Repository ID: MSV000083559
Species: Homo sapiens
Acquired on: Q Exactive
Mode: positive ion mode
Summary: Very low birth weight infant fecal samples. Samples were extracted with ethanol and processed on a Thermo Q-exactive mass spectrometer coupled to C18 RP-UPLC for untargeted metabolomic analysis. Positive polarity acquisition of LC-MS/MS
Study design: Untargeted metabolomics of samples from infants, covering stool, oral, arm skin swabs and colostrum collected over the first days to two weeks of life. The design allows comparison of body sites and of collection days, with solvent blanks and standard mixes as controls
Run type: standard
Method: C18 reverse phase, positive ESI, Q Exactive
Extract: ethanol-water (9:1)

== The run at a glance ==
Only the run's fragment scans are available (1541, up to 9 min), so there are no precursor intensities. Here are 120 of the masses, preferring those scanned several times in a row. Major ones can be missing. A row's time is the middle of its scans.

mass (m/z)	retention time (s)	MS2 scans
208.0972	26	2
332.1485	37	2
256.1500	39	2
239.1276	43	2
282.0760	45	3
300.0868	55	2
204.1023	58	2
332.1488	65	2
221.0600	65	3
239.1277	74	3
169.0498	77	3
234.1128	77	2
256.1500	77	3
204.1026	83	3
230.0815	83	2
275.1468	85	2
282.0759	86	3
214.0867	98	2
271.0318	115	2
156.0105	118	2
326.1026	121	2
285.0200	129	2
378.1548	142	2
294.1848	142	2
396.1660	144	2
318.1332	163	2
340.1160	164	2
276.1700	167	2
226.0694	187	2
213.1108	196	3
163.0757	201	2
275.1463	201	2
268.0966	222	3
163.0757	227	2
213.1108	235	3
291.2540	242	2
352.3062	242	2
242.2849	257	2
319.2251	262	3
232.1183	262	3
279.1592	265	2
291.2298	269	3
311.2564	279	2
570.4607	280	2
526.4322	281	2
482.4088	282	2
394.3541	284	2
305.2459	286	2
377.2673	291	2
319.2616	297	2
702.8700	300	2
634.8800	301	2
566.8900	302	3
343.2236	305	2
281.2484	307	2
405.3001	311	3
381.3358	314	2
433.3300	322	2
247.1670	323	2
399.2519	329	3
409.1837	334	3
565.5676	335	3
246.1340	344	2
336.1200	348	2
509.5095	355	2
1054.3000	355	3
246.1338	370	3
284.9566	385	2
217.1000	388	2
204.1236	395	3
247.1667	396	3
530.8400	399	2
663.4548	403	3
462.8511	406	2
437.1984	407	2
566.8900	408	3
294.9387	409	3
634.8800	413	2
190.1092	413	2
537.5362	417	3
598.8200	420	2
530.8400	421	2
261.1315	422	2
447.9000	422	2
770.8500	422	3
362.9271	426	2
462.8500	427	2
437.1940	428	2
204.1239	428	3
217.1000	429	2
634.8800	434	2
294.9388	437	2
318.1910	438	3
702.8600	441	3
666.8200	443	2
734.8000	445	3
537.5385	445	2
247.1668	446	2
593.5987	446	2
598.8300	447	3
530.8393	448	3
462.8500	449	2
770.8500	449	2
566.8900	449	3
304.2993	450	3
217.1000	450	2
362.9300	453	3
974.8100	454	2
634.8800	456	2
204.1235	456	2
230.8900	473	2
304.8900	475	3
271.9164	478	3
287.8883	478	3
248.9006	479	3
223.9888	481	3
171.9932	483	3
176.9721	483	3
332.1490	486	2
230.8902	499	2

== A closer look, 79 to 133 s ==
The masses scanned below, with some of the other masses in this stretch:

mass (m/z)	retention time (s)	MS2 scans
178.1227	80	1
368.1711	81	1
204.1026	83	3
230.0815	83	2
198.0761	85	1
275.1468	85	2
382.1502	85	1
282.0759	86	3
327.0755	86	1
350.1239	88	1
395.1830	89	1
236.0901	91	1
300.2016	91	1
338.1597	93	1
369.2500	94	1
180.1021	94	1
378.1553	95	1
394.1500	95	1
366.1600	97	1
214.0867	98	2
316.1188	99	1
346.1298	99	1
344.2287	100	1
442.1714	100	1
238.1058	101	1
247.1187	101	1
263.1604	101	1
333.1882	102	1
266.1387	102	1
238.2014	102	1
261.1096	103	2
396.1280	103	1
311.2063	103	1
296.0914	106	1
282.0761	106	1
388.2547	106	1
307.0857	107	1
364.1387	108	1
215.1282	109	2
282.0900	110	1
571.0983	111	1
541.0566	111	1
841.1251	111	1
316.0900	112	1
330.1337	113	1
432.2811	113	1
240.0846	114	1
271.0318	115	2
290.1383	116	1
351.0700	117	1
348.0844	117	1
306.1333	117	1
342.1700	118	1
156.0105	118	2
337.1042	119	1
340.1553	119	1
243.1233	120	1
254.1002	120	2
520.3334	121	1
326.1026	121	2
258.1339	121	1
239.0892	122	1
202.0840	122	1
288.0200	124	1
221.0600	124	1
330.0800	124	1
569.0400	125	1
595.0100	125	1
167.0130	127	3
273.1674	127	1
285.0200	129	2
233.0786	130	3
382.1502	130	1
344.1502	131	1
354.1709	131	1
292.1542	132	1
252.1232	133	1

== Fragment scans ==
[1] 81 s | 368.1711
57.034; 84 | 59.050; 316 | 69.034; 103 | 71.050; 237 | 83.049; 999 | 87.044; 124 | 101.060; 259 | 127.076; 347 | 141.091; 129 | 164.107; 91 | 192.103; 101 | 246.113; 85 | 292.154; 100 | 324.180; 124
Losses from the precursor: CO2 to 324.180. Low-mass fragments fit 87.044 C4H7O2+, 59.050 C3H7O+, 57.034 C3H5O+. Ranked ion formulas (unconfirmed): C18H26NO7+ 0.31.

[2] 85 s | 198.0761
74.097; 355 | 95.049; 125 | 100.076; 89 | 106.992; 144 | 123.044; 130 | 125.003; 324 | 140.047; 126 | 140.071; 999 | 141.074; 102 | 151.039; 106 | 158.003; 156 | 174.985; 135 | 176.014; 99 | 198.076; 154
C9H12NO4+; most likely C9H11NO4 as [M+H]+. No structure assigned. Confidence 0.80.
Assigned peaks:
  95.049 = C6H7O+ (loss of C3H5NO3)
  100.076 = C5H10NO+ (loss of C4H2O3)
  123.044 = C7H7O2+ (loss of C2H5NO2)
  140.071 = C7H10NO2+ (loss of C2H2O2)
  151.039 = C8H7O3+ (loss of CH5NO)
  198.076 = C9H12NO4+ precursor

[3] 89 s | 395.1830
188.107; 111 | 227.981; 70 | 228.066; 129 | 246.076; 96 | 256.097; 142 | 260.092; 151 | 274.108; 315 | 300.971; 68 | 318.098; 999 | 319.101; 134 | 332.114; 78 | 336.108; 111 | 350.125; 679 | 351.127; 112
Losses from the precursor: C2H7N to 350.125, C3H9N to 336.108.

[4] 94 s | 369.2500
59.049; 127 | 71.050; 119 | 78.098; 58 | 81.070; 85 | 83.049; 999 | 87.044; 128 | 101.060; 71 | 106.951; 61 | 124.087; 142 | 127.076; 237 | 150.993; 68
Best ion formula, uncertain: C17H37O8+. Confidence 0.58.
Assigned peaks:
  59.049 = C3H7O+
  71.050 = C4H7O+
  81.070 = C6H9+
  83.049 = C5H7O+
  87.044 = C4H7O2+
  101.060 = C5H9O2+
  127.076 = C7H11O2+
Possible structures for C17H36O8 [M+H]+ (probability):
  OCCCOCC(COCCCO)(COCCCO)COCCCO: 13%
  pentaerythritol propoxylate (5/4 PO/OH), CC(O)COCC(COCC(C)O)(COCC(C)O)COCC(C)O: 13%
  none of these: 74%

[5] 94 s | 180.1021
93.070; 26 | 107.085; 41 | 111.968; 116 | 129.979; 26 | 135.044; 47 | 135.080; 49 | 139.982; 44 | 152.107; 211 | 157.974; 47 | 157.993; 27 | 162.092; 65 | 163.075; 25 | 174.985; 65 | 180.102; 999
C10H14NO2+; most likely C10H13NO2 as [M+H]+. No structure assigned. Confidence 0.82.
Assigned peaks:
  93.070 = C7H9+ (loss of C3H5NO2)
  107.085 = C8H11+ (loss of C2H3NO2)
  135.044 = C8H7O2+ (loss of C2H7N)
  135.080 = C9H11O+ (loss of CH3NO)
  152.107 = C9H14NO+ (loss of CO)
  162.092 = C10H12NO+ (loss of H2O)
  163.075 = C10H11O2+ (loss of NH3)
  180.102 = C10H14NO2+ precursor
Possible structures for C10H13NO2 [M+H]+ (probability):
  fusaric acid, CCCCc1ccc(C(=O)O)nc1: 24%
  C=C1CC(C)(C)C(NC=O)=CC1=O: 7%
  C=C1CC(C)(C)C=C(NC=O)C1=O: 6%
  none of these: 63%

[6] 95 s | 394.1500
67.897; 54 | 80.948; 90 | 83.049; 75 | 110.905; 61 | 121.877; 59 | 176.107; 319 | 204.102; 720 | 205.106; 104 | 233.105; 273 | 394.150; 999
Ranked ion formulas (unconfirmed): C19H24NO8+ 0.37.

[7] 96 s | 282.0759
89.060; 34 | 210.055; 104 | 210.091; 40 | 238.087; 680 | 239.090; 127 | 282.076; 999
C16H12NO4+; most likely C16H11NO4 as [M+H]+. No structure assigned. Confidence 0.81.
Assigned peaks:
  210.055 = C13H8NO2+ (loss of C3H4O2)
  210.091 = C14H12NO+ (loss of C2O3)
  238.087 = C15H12NO2+ (loss of CO2)
  282.076 = C16H12NO4+ precursor

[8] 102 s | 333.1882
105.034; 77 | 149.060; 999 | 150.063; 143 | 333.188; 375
C14H30NaO7+; most likely C14H30O7 as [M+Na]+. No structure assigned. This ion alone may not settle the call. Confidence 0.74.
Assigned peaks:
  105.034 = C7H5O+
  149.060 = C9H9O2+
  333.188 = C14H30NaO7+ precursor

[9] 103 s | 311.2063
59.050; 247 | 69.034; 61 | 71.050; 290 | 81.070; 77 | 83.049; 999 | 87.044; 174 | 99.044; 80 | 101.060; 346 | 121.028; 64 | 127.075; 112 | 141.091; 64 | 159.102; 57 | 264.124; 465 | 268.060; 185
Best ion formula, uncertain: C14H31O7+. Confidence 0.64.
Assigned peaks:
  59.050 = C3H7O+
  69.034 = C4H5O+
  71.050 = C4H7O+
  81.070 = C6H9+
  83.049 = C5H7O+
  87.044 = C4H7O2+
  99.044 = C5H7O2+
  101.060 = C5H9O2+
  121.028 = C7H5O2+
  127.075 = C7H11O2+
  141.091 = C8H13O2+
  159.102 = C8H15O3+
Possible structures for C14H30O7 [M+H]+ (probability):
  CC(O)COCC(CO)(COCC(C)O)COCC(C)O: 15%
  none of these: 85%

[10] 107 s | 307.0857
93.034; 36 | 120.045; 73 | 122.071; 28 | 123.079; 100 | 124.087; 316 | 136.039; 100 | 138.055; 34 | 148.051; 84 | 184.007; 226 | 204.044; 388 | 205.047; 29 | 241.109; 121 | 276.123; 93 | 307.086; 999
Likely Cc1cc(C)nc(NS(=O)(=O)c2ccc(NC=O)cc2)n1 (C13H14N4O3S, [M+H]+). Confidence 0.73. Likely class: Benzene and substituted derivatives.
Assigned peaks:
  93.034 = C6H5O+
  120.045 = C7H6NO+ (piece *c1ccc(NC=O)cc1)
  122.071 = C6H8N3+ (piece *Nc1nc(C)cc(C)n1)
  124.087 = C6H10N3+ (piece *Nc1nc(C)cc(C)n1)
  136.039 = C7H6NO2+ (loss of C6H9N3OS)
  138.055 = C7H8NO2+ (loss of C6H7N3OS)
  148.051 = C7H6N3O+ (loss of C6H9NO2S)
  184.007 = C7H6NO3S+ (piece *S(=O)(=O)c1ccc(NC=O)cc1)
  204.044 = C6H10N3O3S+ (loss of C7H5N)
  241.109 = C13H13N4O+ (loss of H2O2S)
  307.086 = C13H15N4O3S+ precursor
Possible structures for C13H14N4O3S [M+H]+ (probability):
  Cc1cc(C)nc(NS(=O)(=O)c2ccc(NC=O)cc2)n1: 73%
  none of these: 27%

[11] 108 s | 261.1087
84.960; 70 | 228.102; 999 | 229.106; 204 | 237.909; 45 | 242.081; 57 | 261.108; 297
Best ion formula, uncertain: C13H18NaO4+. This ion alone may not settle the call. Much of the strong signal is not assigned to this ion.

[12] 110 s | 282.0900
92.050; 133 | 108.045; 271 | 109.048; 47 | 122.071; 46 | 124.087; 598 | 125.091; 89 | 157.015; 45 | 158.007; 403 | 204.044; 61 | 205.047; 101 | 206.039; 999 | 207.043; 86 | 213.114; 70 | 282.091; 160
Ranked ion formulas (unconfirmed): C12H16N3O3S+ 0.46.

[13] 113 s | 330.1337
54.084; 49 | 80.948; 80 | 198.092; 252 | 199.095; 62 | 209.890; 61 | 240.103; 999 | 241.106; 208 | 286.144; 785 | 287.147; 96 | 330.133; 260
C18H20NO5+; most likely C18H19NO5 as [M+H]+. No structure assigned. Confidence 0.73.
Assigned peaks:
  198.092 = C13H12NO+ (loss of C5H8O4)
  240.103 = C15H14NO2+ (loss of C3H6O3)
  286.144 = C17H20NO3+ (loss of CO2)
  330.133 = C18H20NO5+ precursor

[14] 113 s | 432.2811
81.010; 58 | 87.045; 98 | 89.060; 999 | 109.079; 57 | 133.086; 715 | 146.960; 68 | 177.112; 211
Likely Nonaethylene glycol, OCCOCCOCCOCCOCCOCCOCCOCCOCCO (C18H38O10, [M+NH4]+). Confidence 0.86.
Assigned peaks:
  87.045 = C4H7O2+
  89.060 = C4H9O2+ (piece *CCOCCO)
  133.086 = C6H13O3+ (piece *CCOCCOCCO)
  177.112 = C8H17O4+ (piece *CCOCCOCCOCCO)
Possible structures for C18H38O10 [M+NH4]+ (probability):
  Nonaethylene glycol, OCCOCCOCCOCCOCCOCCOCCOCCOCCO: 86%
  none of these: 14%

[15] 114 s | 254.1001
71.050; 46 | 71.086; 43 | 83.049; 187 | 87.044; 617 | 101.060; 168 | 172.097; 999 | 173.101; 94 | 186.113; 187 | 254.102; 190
[M+Na]+ of C10H17NO5; best candidate, uncertain: 2-[acetyl(2-acetyloxyethyl)amino]ethyl acetate, CC(=O)OCCN(CCOC(C)=O)C(C)=O. Confidence 0.63.
Assigned peaks:
  71.050 = C4H7O+ (loss of C6H10NNaO4)
  71.086 = C5H11+ (loss of C5H6NNaO5)
  83.049 = C5H7O+ (loss of C5H10NNaO4)
  87.044 = C4H7O2+ (loss of C6H10NNaO3)
  101.060 = C5H9O2+ (loss of C5H8NNaO3)
  172.097 = C8H14NO3+ (loss of C2H3NaO2)
  186.113 = C9H16NO3+ (loss of CHNaO2)
  254.102 = C10H17NNaO5+ precursor
Possible structures for C10H17NO5 [M+Na]+ (probability):
  2-[acetyl(2-acetyloxyethyl)amino]ethyl acetate, CC(=O)OCCN(CCOC(C)=O)C(C)=O: 63%
  none of these: 37%

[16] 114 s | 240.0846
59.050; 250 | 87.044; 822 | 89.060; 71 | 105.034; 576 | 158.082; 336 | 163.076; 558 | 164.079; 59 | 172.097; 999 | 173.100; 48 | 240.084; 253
C9H15NNaO5+; most likely C9H15NO5 as [M+Na]+. No structure assigned. This ion alone may not settle the call. Confidence 0.76.
Assigned peaks:
  59.050 = C3H7O+ (loss of C6H8NNaO4)
  87.044 = C4H7O2+ (loss of C5H8NNaO3)
  89.060 = C4H9O2+ (loss of C5H6NNaO3)
  105.034 = C7H5O+
  158.082 = C7H12NO3+ (loss of C2H3NaO2)
  172.097 = C8H14NO3+ (loss of CHNaO2)
  240.084 = C9H15NNaO5+ precursor

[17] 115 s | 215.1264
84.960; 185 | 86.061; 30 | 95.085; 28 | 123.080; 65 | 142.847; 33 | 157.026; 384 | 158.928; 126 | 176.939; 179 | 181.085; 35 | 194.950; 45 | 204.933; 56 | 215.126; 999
Composition C11H19O4+; not identified further. This scan alone may not settle the call.

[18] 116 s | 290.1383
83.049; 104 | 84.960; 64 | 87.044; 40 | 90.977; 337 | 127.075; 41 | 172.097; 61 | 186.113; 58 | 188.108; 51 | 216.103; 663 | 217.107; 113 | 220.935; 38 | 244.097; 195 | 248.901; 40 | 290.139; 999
C16H20NO4+; most likely C16H19NO4 as [M+H]+. No structure assigned. Confidence 0.74.
Assigned peaks:
  83.049 = C5H7O+
  87.044 = C4H7O2+
  127.075 = C7H11O2+ (loss of C9H9NO2)
  172.097 = C8H14NO3+ (loss of C8H6O)
  186.113 = C9H16NO3+ (loss of C7H4O)
  188.108 = C12H14NO+ (loss of C4H6O3)
  216.103 = C13H14NO2+ (loss of C3H6O2)
  244.097 = C14H14NO3+ (loss of C2H6O)
  290.139 = C16H20NO4+ precursor

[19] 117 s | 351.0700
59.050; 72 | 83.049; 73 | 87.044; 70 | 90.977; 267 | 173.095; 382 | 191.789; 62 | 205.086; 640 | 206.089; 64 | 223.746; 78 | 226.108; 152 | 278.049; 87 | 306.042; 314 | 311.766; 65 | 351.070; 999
Low-mass fragments fit 87.044 C4H7O2+, 59.050 C3H7O+.

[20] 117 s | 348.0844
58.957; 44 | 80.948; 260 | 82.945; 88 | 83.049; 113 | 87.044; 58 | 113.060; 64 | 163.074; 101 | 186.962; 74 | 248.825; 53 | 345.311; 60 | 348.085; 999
Composition C18H15NNaO5+; not identified further. This ion alone may not settle the call.

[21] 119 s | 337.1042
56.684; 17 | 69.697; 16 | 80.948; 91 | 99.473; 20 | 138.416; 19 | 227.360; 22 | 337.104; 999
Best ion formula, uncertain: C15H22KO6+. This ion alone may not settle the call.

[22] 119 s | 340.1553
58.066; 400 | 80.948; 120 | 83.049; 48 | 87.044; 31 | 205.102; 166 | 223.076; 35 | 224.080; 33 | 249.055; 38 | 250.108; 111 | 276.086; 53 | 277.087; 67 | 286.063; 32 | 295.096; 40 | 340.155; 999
Composition C20H22NO4+; not identified further. This scan alone may not settle the call. Confidence 0.94.
Assigned peaks:
  58.066 = C3H8N+
  83.049 = C5H7O+
  87.044 = C4H7O2+
  205.102 = C16H13+ (loss of C4H9NO4)
  223.076 = C15H11O2+ (loss of C5H11NO2)
  250.108 = C13H16NO4+ (loss of C7H6)
  277.087 = C18H13O3+
  295.096 = C18H15O4+ (loss of C2H7N)
  340.155 = C20H22NO4+ precursor

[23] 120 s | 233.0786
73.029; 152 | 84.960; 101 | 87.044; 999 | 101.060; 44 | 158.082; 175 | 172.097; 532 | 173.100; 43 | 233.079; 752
Low-mass fragments fit 87.044 C4H7O2+, 73.029 C3H5O2+.

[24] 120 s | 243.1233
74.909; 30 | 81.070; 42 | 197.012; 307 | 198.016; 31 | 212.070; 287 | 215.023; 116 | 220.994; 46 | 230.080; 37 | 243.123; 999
Composition C12H19O5+; not identified further. This scan alone may not settle the call.

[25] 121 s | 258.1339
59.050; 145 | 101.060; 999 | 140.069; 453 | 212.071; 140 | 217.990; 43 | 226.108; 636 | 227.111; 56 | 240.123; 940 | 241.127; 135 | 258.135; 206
Best ion formula, uncertain: C12H20NO5+. Confidence 0.50.
Assigned peaks:
  59.050 = C3H7O+ (loss of C9H13NO4)
  101.060 = C5H9O2+ (loss of C7H11NO3)
  226.108 = C11H16NO4+ (loss of CH4O)
  240.123 = C12H18NO4+ (loss of H2O)
  258.135 = C12H20NO5+ precursor
Possible structures for C12H19NO5 [M+H]+ (probability):
  COC(=O)CCCN(C)C(=O)C(C)=C(C)C(=O)O: 6%
  COC(=O)C1CCCN1C(=O)C(C)C(C)C(=O)O: 4%
  COC(=O)CCCNC(=O)C1C(C(=O)O)C1(C)C: 3%
  none of these: 87%

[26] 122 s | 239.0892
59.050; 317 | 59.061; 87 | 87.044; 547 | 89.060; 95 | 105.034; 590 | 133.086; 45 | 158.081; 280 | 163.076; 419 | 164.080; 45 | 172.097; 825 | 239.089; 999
Best ion formula, uncertain: C12H15O5+. This scan alone may not settle the call. Confidence 0.66.
Assigned peaks:
  59.050 = C3H7O+ (loss of C9H8O4)
  87.044 = C4H7O2+ (loss of C8H8O3)
  89.060 = C4H9O2+ (loss of C8H6O3)
  105.034 = C7H5O+ (loss of C5H10O4)
  163.076 = C10H11O2+ (loss of C2H4O3)
  239.089 = C12H15O5+ precursor

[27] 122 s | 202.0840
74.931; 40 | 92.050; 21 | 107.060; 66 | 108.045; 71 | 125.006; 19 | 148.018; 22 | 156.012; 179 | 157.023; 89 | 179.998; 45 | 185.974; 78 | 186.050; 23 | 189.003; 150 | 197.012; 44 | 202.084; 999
Composition C10H13NNaO2+; not identified further. This ion alone may not settle the call.

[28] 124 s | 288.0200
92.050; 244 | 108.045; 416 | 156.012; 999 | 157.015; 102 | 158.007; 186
[M+H]+ of C10H10ClN3O3S; best candidate, uncertain: Cc1onc(NS(=O)(=O)c2ccc(N)cc2)c1Cl. Confidence 0.67.
Assigned peaks:
  92.050 = C6H6N+ (loss of C4H5ClN2O3S)
  108.045 = C6H6NO+ (loss of C4H5ClN2O2S)
  156.012 = C6H6NO2S+ (loss of C4H5ClN2O)
Possible structures for C10H10ClN3O3S [M+H]+ (probability):
  Cc1onc(NS(=O)(=O)c2ccc(N)cc2)c1Cl: 67%
  none of these: 33%

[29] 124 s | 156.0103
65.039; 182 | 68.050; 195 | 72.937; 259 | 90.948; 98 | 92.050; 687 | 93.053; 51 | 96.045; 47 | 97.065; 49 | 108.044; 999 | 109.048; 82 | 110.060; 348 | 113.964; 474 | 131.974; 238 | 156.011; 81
C6H6NO2S+; most likely C6H5NO2S as [M+H]+. No structure assigned. Confidence 0.84.
Assigned peaks:
  65.039 = C5H5+ (loss of CHNO2S)
  68.050 = C4H6N+ (loss of C2O2S)
  92.050 = C6H6N+ (loss of O2S)
  96.045 = C5H6NO+ (loss of COS)
  108.044 = C6H6NO+ (loss of OS)
  113.964 = C3NO2S+ (loss of C3H6)
  156.011 = C6H6NO2S+ precursor

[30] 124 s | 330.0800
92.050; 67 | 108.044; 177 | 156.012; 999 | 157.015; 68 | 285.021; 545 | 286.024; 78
Losses from the precursor: C2H7N to 285.021. Ranked ion formulas (unconfirmed): C17H16NO4S+ 0.60. The first would be C17H15NO4S as [M+H]+. If C17H16NO4S+: assigned product ions: 285.021 C15H9O4S+, 156.012 C6H6NO2S+, 108.044 C6H6NO+, 92.050 C6H6N+.

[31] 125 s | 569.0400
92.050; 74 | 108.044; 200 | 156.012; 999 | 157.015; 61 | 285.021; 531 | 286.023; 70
C20H19Cl2N8O4S2+; most likely C10H9ClN4O2S as [2M+H]+. No structure assigned. This ion alone may not settle the call. Confidence 0.75.
Assigned peaks:
  92.050 = C6H6N+
  108.044 = C6H6NO+

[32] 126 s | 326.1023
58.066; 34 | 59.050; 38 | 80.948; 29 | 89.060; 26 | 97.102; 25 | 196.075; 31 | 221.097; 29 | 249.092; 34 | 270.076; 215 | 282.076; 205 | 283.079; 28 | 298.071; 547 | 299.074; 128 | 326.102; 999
C18H16NO5+; most likely C18H15NO5 as [M+H]+. No structure assigned. Confidence 0.73.
Assigned peaks:
  58.066 = C3H8N+
  59.050 = C3H7O+
  196.075 = C13H10NO+ (loss of C5H6O4)
  221.097 = C16H13O+ (loss of C2H3NO4)
  249.092 = C17H13O2+ (loss of CH3NO3)
  270.076 = C15H12NO4+ (loss of C3H4O)
  282.076 = C16H12NO4+ (loss of C2H4O)
  298.071 = C16H12NO5+ (loss of C2H4)
  326.102 = C18H16NO5+ precursor

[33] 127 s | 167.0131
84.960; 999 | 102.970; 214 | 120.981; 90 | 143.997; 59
Probably not a sample metabolite as such: calcium adduct ion, CaC5H7N2O2+. Confidence 0.89.

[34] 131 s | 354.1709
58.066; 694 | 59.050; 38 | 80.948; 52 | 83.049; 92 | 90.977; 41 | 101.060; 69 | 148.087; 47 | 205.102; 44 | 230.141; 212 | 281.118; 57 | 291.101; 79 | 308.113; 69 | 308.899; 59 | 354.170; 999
Best ion formula, uncertain: C21H24NO4+. Confidence 0.81.
Assigned peaks:
  58.066 = C3H8N+
  59.050 = C3H7O+
  83.049 = C5H7O+
  101.060 = C5H9O2+
  205.102 = C16H13+ (loss of C5H11NO4)
  281.118 = C18H17O3+ (loss of C3H7NO)
  291.101 = C19H15O3+
  354.170 = C21H24NO4+ precursor

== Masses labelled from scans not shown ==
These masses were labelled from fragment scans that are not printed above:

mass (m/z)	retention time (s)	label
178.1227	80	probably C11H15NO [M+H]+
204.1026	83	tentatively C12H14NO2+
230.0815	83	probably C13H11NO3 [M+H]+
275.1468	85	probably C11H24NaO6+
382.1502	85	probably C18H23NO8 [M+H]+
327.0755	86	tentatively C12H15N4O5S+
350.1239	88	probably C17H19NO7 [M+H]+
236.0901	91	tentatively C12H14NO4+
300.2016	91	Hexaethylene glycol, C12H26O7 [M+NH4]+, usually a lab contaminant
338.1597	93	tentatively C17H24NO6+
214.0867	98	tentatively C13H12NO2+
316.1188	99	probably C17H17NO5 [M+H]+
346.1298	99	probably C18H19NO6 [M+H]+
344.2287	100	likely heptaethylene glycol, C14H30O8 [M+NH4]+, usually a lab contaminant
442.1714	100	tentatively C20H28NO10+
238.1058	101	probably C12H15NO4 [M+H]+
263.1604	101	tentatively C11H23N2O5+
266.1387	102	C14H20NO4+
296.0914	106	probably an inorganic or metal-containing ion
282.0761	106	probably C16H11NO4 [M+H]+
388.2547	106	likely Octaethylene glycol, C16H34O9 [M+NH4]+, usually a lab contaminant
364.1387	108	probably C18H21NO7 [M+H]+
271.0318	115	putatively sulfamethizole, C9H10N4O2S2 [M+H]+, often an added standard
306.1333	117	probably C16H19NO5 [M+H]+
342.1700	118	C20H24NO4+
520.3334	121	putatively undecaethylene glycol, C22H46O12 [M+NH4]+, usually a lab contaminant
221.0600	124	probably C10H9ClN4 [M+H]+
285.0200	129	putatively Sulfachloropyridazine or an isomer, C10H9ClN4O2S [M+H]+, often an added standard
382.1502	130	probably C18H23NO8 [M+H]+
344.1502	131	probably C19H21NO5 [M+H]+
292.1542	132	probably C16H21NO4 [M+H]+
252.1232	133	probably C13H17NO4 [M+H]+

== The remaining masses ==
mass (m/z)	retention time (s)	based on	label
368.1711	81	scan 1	unassigned
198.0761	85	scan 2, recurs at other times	probably C9H11NO4 [M+H]+ (perhaps background, or a peak's tail)
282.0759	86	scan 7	probably C16H11NO4 [M+H]+
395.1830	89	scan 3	unassigned
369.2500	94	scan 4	tentatively C17H37O8+
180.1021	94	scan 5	probably C10H13NO2 [M+H]+
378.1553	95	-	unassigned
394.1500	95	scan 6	unassigned
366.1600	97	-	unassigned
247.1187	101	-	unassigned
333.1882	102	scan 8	probably C14H30O7 [M+Na]+
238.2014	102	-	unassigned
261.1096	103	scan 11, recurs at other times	tentatively C13H18NaO4+ (the spectrum may be mixed) (perhaps background, or a peak's tail)
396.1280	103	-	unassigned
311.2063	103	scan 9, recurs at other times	tentatively C14H31O7+ (perhaps background, or a peak's tail)
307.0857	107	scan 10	likely Cc1cc(C)nc(NS(=O)(=O)c2ccc(NC=O)cc2)n1, C13H14N4O3S [M+H]+
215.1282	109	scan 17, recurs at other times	probably C11H19O4+ (perhaps background, or a peak's tail)
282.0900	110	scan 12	unassigned
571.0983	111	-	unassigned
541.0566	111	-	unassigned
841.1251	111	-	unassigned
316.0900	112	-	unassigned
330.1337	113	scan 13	probably C18H19NO5 [M+H]+
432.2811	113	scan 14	likely Nonaethylene glycol, C18H38O10 [M+NH4]+, usually a lab contaminant
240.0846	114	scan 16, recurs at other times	probably C9H15NO5 [M+Na]+ (perhaps background, or a peak's tail)
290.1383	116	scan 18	probably C16H19NO4 [M+H]+
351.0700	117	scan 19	unassigned
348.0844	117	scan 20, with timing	probably [M+Na]+ of the molecule that gives 326.1026 (C18H15NO5)
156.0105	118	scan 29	probably C6H5NO2S [M+H]+
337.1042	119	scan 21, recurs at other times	tentatively C15H22KO6+ (perhaps background, or a peak's tail)
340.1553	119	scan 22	probably C20H22NO4+
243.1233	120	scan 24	probably C12H19O5+
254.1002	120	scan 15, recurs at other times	tentatively 2-[acetyl(2-acetyloxyethyl)amino]ethyl acetate, C10H17NO5 [M+Na]+, usually a lab contaminant (perhaps background, or a peak's tail)
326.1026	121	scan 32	probably C18H15NO5 [M+H]+
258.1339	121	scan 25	tentatively C12H20NO5+
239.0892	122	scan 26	tentatively C12H15O5+
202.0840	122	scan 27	probably C10H13NNaO2+
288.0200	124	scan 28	tentatively Cc1onc(NS(=O)(=O)c2ccc(N)cc2)c1Cl, C10H10ClN3O3S [M+H]+, often an added standard
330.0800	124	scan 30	unassigned
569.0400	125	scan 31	probably C10H9ClN4O2S [2M+H]+
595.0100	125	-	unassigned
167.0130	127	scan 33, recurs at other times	probably a calcium adduct ion (perhaps background, or a peak's tail)
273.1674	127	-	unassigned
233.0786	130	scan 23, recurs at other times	unassigned (perhaps background, or a peak's tail)
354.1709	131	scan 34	tentatively C21H24NO4+

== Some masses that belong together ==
- At 121 s, 2 masses probably come from one molecule, C18H15NO5: 326.1026 [M+H]+ and 348.0844 [M+Na]+.